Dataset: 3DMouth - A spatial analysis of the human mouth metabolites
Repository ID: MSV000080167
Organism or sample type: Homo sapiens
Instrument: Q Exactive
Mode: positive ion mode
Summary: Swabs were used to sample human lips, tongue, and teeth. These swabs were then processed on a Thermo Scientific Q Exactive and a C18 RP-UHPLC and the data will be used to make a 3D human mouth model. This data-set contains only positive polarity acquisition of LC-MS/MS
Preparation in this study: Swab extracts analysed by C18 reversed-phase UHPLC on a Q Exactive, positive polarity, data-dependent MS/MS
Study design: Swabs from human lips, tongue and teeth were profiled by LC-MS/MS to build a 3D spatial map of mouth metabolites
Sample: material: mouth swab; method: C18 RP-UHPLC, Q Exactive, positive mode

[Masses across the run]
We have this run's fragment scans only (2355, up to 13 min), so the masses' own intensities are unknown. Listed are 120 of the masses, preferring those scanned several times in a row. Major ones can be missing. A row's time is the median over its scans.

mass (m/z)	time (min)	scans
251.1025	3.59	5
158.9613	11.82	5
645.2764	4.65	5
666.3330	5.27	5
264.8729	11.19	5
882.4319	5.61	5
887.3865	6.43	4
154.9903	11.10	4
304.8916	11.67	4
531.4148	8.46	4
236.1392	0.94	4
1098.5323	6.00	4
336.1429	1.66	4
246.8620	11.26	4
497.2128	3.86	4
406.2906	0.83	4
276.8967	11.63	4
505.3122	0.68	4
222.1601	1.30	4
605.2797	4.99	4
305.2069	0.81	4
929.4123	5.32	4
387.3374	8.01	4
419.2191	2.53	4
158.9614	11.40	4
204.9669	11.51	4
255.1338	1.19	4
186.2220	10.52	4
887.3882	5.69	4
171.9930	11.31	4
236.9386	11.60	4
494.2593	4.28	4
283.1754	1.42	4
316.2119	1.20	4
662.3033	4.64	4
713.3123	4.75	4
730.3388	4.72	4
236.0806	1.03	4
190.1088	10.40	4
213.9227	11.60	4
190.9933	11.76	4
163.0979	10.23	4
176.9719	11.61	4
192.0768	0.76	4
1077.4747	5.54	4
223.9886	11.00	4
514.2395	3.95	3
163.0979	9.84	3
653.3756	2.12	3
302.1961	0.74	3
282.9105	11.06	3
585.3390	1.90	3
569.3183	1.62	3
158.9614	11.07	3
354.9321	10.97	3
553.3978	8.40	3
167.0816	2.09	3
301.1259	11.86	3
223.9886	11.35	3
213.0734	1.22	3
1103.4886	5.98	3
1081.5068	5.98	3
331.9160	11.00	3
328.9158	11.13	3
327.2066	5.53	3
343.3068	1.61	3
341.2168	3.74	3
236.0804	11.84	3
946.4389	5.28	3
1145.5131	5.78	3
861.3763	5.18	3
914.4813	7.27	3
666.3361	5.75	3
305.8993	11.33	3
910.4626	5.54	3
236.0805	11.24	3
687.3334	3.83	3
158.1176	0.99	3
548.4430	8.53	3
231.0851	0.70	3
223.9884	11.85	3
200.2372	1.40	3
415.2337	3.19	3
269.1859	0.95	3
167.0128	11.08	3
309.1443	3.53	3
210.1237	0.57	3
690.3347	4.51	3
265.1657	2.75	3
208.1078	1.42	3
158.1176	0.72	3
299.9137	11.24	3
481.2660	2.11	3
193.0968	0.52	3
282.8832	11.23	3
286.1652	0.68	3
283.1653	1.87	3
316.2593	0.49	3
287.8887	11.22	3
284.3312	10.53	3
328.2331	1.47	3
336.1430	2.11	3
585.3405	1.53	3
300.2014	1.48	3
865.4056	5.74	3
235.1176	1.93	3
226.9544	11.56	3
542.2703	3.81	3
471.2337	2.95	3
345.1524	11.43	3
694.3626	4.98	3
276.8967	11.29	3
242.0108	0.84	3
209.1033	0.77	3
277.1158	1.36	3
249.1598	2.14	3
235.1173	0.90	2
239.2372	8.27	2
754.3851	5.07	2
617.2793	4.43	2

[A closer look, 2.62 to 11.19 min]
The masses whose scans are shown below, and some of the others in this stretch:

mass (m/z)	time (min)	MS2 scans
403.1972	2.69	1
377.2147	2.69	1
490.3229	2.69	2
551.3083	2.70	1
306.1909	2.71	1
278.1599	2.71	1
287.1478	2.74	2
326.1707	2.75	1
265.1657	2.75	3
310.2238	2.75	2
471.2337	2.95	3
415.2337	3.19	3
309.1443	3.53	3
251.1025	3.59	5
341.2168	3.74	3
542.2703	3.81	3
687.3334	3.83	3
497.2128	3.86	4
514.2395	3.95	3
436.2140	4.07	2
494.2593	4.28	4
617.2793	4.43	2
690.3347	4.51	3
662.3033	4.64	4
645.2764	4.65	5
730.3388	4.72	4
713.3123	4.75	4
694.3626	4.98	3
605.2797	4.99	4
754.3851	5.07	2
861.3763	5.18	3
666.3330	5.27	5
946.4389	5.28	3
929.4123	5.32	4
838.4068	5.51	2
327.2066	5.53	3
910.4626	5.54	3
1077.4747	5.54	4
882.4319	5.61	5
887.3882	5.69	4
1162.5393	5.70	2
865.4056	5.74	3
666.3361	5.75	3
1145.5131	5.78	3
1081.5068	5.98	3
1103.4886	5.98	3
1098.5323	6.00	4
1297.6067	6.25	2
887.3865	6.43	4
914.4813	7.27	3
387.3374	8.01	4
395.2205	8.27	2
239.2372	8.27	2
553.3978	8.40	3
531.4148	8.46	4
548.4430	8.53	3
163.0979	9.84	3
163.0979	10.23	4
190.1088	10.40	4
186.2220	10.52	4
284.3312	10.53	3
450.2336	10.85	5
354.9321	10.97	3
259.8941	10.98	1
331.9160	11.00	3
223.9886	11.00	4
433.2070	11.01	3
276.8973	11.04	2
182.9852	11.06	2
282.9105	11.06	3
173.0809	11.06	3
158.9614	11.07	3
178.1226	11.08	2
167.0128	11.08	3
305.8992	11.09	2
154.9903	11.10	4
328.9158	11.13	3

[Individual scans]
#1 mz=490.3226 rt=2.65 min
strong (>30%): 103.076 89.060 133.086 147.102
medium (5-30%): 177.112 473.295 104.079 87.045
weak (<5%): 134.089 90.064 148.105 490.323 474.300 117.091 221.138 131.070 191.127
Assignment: [M+NH4]+ of C21H44O11, probably COCCOCCOCCOCCOCCOCCOCCOCCOCCOCCO. Estimated probability 0.75.
Possible structures for C21H44O11 [M+NH4]+ (probability): COCCOCCOCCOCCOCCOCCOCCOCCOCCOCCO: 0.75 | not listed: 0.25
Annotated peaks: 490.323 C21H48NO11+ precursor | 473.295 C21H45O11+ loss of NH3 | 177.112 C8H17O4+ | 147.102 C7H15O3+ (piece *CCOCCOCCOC) | 133.086 C6H13O3+ | 103.076 C5H11O2+ (piece *CCOCCOC) | 89.060 C4H9O2+ | 87.045 C4H7O2+

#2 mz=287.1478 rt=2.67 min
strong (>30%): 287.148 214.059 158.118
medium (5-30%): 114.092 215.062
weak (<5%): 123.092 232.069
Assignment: Tentative composition C13H20N4NaO2+. Another ion of the same compound would help confirm this. Estimated probability 0.72.
Annotated peaks: 287.148 C13H20N4NaO2+ precursor | 214.059 C9H9N3NaO2+ loss of C4H11N | 158.118 C8H16NO2+ | 114.092 C6H12NO+

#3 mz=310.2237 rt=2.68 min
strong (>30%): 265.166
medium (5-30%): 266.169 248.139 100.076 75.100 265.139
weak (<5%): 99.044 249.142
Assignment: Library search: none. Formula candidates: C14H32NO6+ 0.37. Neutral losses: C2H7N to 265.166.

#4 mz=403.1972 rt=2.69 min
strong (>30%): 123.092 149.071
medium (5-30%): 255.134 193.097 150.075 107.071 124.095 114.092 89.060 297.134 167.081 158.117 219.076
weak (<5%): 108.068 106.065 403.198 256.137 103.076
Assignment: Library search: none. Formula candidates: C20H27N4O5+ 0.15. Small ions: 107.071 C4H11O3+, 89.060 C4H9O2+.

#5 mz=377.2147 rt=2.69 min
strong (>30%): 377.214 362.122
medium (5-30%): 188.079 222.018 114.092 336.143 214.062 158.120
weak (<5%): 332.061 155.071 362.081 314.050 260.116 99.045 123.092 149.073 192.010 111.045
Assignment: Ion formula C16H34NaO8+; adduct and structure open. Another ion of the same compound would help confirm this.

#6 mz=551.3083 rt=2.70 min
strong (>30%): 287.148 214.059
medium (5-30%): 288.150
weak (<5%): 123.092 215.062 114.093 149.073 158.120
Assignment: C26H40N8NaO4+; most likely C13H20N4O2 as [2M+Na]+. No structure assigned. Another ion of the same compound would help confirm this. Estimated probability 0.85.
Annotated peaks: 123.092 C7H11N2+

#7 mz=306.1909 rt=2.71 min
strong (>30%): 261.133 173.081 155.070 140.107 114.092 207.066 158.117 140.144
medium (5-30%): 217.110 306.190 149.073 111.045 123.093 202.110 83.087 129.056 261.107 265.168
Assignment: Tentative composition C14H28NO6+. A better scan would help confirm this. Estimated probability 0.61.
Annotated peaks: 306.190 C14H28NO6+ precursor | 265.168 C12H25O6+ loss of C2H3N | 261.133 C12H21O6+ loss of C2H7N | 202.110 C9H16NO4+ | 173.081 C8H13O4+ | 158.117 C8H16NO2+ | 129.056 C6H9O3+ | 111.045 C6H7O2+ | 83.087 C6H11+

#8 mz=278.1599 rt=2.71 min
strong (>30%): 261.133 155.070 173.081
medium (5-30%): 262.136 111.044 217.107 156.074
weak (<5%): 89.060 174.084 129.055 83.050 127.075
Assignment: Tentatively 1,4,7,10-tetraoxacyclohexadecane-11,16-dione, O=C1CCCCC(=O)OCCOCCOCCO1 (C12H20O6, [M+NH4]+). Estimated probability 0.61.
Possible structures for C12H20O6 [M+NH4]+ (probability): 1,4,7,10-tetraoxacyclohexadecane-11,16-dione, O=C1CCCCC(=O)OCCOCCOCCO1: 0.61 | not listed: 0.39
Annotated peaks: 261.133 C12H21O6+ loss of NH3 | 217.107 C10H17O5+ loss of C2H7NO | 173.081 C8H13O4+ | 111.044 C6H7O2+ | 89.060 C4H9O2+

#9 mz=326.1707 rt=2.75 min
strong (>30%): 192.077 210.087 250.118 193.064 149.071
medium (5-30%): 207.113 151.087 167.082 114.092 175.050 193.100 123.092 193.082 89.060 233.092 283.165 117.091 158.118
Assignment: Tentative composition C15H24N3O5+. Estimated probability 0.65.
Annotated peaks: 283.165 C14H23N2O4+ loss of HNCO | 250.118 C12H16N3O3+ loss of C3H8O2 | 233.092 C12H13N2O3+ | 210.087 C9H12N3O3+ | 207.113 C11H15N2O2+ | 193.100 C10H13N2O2+ | 193.064 C9H9N2O3+ | 192.077 C9H10N3O2+ | 175.050 C9H7N2O2+ | 167.082 C8H11N2O2+ | 158.118 C8H16NO2+ | 151.087 C8H11N2O+ | 149.071 C8H9N2O+ | 123.092 C7H11N2+ | 117.091 C6H13O2+ | 114.092 C6H12NO+ | 89.060 C4H9O2+

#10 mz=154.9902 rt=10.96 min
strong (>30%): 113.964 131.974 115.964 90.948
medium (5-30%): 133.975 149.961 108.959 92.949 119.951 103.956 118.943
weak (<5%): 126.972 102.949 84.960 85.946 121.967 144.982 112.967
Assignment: Reads as inorganic or metal-containing ion. Estimated probability 0.80.

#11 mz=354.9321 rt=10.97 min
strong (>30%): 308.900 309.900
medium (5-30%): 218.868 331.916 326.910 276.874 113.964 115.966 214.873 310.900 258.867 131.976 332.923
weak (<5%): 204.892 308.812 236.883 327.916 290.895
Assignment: Reads as inorganic or metal-containing ion. Estimated probability 0.80.

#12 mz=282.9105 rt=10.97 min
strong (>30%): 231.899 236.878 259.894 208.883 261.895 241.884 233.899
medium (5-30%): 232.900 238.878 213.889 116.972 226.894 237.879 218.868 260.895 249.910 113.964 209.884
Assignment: Reads as inorganic or metal-containing ion. Estimated probability 0.80.

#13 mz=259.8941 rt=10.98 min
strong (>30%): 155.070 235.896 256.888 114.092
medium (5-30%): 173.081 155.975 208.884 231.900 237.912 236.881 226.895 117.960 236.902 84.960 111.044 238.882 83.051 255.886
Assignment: Reads as inorganic or metal-containing ion. Estimated probability 0.80.

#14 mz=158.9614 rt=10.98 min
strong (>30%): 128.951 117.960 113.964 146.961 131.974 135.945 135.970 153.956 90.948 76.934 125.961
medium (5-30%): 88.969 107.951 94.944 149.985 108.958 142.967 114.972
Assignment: Reads as salt cluster ion. Estimated probability 0.80.

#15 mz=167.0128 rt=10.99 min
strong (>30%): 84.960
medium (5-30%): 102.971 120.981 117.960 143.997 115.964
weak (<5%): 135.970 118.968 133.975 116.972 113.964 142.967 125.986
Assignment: Reads as inorganic or metal-containing ion. Estimated probability 0.80.

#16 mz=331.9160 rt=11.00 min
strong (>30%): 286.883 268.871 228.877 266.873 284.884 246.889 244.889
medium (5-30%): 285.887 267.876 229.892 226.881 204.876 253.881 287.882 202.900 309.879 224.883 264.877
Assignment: Reads as inorganic or metal-containing ion. Estimated probability 0.80.

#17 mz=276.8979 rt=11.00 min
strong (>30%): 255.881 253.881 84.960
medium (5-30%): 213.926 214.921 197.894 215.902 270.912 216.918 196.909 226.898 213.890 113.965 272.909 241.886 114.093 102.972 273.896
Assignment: Reads as inorganic or metal-containing ion. Estimated probability 0.80.

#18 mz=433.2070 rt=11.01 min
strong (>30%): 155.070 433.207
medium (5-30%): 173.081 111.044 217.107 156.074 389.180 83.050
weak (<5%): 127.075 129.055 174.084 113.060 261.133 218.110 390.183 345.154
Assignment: Tentatively 1,4,7,14,17,20-hexaoxacyclohexacosane-8,13,21,26-tetrone, O=C1CCCCC(=O)OCCOCCOC(=O)CCCCC(=O)OCCOCCO1 (C20H32O10, [M+H]+). Estimated probability 0.67.
Possible structures for C20H32O10 [M+H]+ (probability): 1,4,7,14,17,20-hexaoxacyclohexacosane-8,13,21,26-tetrone, O=C1CCCCC(=O)OCCOCCOC(=O)CCCCC(=O)OCCOCCO1: 0.67 | not listed: 0.33
Annotated peaks: 433.207 C20H33O10+ precursor | 389.180 C18H29O9+ loss of C2H4O | 217.107 C10H17O5+ | 173.081 C8H13O4+ | 127.075 C7H11O2+ | 111.044 C6H7O2+ | 83.050 C5H7O+

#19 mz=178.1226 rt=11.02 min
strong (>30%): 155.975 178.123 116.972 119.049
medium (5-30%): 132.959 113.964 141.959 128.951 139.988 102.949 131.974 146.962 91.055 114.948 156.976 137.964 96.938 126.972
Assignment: Reads as inorganic or metal-containing ion. Estimated probability 0.80.

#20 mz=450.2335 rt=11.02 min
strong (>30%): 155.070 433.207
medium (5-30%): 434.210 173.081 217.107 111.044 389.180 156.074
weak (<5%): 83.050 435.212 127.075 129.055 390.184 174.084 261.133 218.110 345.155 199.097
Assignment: [M+NH4]+ of C20H32O10, probably 1,4,7,14,17,20-hexaoxacyclohexacosane-8,13,21,26-tetrone, O=C1CCCCC(=O)OCCOCCOC(=O)CCCCC(=O)OCCOCCO1. Estimated probability 0.74. Class: Carboxylic acids and derivatives.
Possible structures for C20H32O10 [M+NH4]+ (probability): 1,4,7,14,17,20-hexaoxacyclohexacosane-8,13,21,26-tetrone, O=C1CCCCC(=O)OCCOCCOC(=O)CCCCC(=O)OCCOCCO1: 0.74 | not listed: 0.26
Annotated peaks: 433.207 C20H33O10+ loss of NH3 | 389.180 C18H29O9+ loss of C2H7NO | 217.107 C10H17O5+ | 173.081 C8H13O4+ | 111.044 C6H7O2+ | 83.050 C5H7O+

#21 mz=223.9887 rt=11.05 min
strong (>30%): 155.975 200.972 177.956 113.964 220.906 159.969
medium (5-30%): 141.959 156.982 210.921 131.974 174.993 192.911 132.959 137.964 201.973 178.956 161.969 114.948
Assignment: Reads as inorganic or metal-containing ion. Estimated probability 0.80.

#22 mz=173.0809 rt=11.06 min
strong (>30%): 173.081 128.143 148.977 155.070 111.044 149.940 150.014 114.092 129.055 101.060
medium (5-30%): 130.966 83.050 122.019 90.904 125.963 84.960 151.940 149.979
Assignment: Ion formula C8H13O4+; adduct and structure open. A better scan would help confirm this. Some main peaks are unassigned, so the spectrum may be mixed.

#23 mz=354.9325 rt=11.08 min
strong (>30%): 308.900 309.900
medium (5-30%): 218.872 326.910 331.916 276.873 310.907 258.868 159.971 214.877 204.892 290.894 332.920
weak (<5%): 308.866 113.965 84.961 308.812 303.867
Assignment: Reads as inorganic or metal-containing ion. Estimated probability 0.80.

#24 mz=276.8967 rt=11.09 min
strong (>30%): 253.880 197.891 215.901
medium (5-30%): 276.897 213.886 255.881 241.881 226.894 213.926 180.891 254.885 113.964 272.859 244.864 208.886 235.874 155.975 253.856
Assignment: Reads as inorganic or metal-containing ion. Estimated probability 0.80.

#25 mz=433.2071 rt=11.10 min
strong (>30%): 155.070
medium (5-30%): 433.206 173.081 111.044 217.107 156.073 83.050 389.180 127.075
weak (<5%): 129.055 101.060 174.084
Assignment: Tentatively 1,4,7,14,17,20-hexaoxacyclohexacosane-8,13,21,26-tetrone, O=C1CCCCC(=O)OCCOCCOC(=O)CCCCC(=O)OCCOCCO1 (C20H32O10, [M+H]+). Estimated probability 0.67.
Possible structures for C20H32O10 [M+H]+ (probability): 1,4,7,14,17,20-hexaoxacyclohexacosane-8,13,21,26-tetrone, O=C1CCCCC(=O)OCCOCCOC(=O)CCCCC(=O)OCCOCCO1: 0.67 | not listed: 0.33
Annotated peaks: 433.206 C20H33O10+ precursor | 389.180 C18H29O9+ loss of C2H4O | 217.107 C10H17O5+ | 173.081 C8H13O4+ | 127.075 C7H11O2+ | 111.044 C6H7O2+ | 83.050 C5H7O+

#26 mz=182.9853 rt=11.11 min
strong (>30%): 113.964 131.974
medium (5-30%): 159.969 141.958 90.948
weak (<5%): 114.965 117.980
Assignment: Reads as inorganic or metal-containing ion. Estimated probability 0.80.

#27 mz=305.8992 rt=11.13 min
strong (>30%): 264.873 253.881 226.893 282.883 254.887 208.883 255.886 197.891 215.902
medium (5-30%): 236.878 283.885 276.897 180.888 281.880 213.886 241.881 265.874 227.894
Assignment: Reads as inorganic or metal-containing ion. Estimated probability 0.80.

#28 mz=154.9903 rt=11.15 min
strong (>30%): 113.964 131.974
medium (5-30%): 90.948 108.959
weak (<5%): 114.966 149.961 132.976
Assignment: Reads as inorganic or metal-containing ion. Estimated probability 0.80.

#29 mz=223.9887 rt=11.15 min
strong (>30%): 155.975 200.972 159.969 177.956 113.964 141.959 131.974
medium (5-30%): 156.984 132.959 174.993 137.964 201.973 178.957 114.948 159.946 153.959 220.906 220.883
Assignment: Reads as inorganic or metal-containing ion. Estimated probability 0.80.

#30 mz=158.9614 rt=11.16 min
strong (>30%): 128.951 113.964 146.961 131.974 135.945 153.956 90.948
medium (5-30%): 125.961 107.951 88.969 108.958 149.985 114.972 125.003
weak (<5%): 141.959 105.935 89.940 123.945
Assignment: Reads as salt cluster ion. Estimated probability 0.80.

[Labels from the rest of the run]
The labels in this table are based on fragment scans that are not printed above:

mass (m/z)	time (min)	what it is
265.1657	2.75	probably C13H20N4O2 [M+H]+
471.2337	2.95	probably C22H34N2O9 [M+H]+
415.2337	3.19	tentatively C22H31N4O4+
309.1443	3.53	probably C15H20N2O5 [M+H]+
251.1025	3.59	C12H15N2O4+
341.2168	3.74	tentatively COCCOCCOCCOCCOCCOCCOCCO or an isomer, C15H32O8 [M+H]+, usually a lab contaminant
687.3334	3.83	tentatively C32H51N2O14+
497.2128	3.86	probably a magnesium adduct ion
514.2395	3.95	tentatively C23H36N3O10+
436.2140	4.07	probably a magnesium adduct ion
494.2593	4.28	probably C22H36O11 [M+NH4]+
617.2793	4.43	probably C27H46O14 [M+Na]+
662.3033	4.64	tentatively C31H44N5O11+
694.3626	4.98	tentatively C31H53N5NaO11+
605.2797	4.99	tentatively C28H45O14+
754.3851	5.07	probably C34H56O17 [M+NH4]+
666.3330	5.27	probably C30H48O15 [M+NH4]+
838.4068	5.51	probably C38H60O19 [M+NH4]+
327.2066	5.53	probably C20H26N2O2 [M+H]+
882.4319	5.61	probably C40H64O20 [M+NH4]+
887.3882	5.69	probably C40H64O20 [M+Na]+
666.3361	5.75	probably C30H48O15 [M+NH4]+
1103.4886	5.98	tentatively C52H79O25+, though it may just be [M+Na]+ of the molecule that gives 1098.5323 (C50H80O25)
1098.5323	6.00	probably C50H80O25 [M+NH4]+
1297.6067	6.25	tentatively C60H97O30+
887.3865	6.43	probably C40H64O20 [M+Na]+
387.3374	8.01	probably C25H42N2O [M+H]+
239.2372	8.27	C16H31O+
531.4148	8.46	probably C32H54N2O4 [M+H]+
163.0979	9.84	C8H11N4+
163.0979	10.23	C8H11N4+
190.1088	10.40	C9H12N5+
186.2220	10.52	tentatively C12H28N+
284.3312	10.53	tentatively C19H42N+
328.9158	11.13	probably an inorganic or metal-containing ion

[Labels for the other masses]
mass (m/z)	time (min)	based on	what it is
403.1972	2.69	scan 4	unassigned
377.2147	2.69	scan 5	probably C16H34NaO8+
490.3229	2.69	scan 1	likely COCCOCCOCCOCCOCCOCCOCCOCCOCCOCCO, C21H44O11 [M+NH4]+, usually a lab contaminant
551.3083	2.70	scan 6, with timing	probably [2M+Na]+ of the molecule that gives 265.1657 (C13H20N4O2)
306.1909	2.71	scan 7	tentatively C14H28NO6+
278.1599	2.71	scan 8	tentatively 1,4,7,10-tetraoxacyclohexadecane-11,16-dione, C12H20O6 [M+NH4]+, usually a lab contaminant
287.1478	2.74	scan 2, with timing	probably [M+Na]+ of the molecule that gives 265.1657 (C13H20N4O2)
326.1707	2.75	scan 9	tentatively C15H24N3O5+
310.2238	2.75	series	probably a PEG-type polymer or detergent, in a series with steps of C2H4O
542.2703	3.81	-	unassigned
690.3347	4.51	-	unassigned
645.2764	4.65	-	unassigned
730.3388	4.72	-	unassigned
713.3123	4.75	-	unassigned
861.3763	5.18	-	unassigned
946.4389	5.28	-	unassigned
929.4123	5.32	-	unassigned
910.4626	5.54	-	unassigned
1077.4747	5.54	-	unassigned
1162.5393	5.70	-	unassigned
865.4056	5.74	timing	probably [M+H]+ of the molecule that gives 887.3882 (C40H64O20)
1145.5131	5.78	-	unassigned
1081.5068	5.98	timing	probably [M+H]+ of the molecule that gives 1098.5323 (C50H80O25)
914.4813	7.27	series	probably a PEG-type polymer or detergent, in a series with steps of C2H4O
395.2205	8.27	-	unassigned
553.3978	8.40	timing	probably [M+Na]+ of the molecule that gives 531.4148 (C32H54N2O4)
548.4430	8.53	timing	probably [M+NH4]+ of the molecule that gives 531.4148 (C32H54N2O4)
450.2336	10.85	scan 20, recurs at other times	likely 1,4,7,14,17,20-hexaoxacyclohexacosane-8,13,21,26-tetrone, C20H32O10 [M+NH4]+, usually a lab contaminant (perhaps background, or a peak's tail)
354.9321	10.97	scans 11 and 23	probably an inorganic or metal-containing ion
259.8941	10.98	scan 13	probably an inorganic or metal-containing ion
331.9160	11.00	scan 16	probably an inorganic or metal-containing ion
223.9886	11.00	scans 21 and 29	probably an inorganic or metal-containing ion
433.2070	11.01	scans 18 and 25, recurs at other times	tentatively 1,4,7,14,17,20-hexaoxacyclohexacosane-8,13,21,26-tetrone, C20H32O10 [M+H]+, usually a lab contaminant (perhaps background, or a peak's tail)
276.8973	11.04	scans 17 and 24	probably an inorganic or metal-containing ion
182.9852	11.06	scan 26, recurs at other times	probably an inorganic or metal-containing ion (perhaps background, or a peak's tail)
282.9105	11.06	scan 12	probably an inorganic or metal-containing ion
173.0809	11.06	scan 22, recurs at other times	probably C8H13O4+ (the spectrum may be mixed) (perhaps background, or a peak's tail)
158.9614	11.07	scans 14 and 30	probably a salt cluster ion
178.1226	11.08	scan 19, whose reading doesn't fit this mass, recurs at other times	unassigned (perhaps background, or a peak's tail)
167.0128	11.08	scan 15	probably an inorganic or metal-containing ion
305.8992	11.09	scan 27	probably an inorganic or metal-containing ion
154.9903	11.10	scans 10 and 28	probably an inorganic or metal-containing ion

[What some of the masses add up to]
- At 2.75 min, 3 masses probably come from one molecule, C13H20N4O2: 265.1657 [M+H]+, 287.1478 [M+Na]+ and 551.3083 [2M+Na]+.
- At 5.69 min, 2 masses probably come from one molecule, C40H64O20: 887.3882 [M+Na]+ and 865.4056 [M+H]+.
- At 6.00 min, 2 masses probably come from one molecule, C50H80O25: 1098.5323 [M+NH4]+ and 1081.5068 [M+H]+.
- At 8.46 min, 3 masses probably come from one molecule, C32H54N2O4: 531.4148 [M+H]+, 553.3978 [M+Na]+ and 548.4430 [M+NH4]+.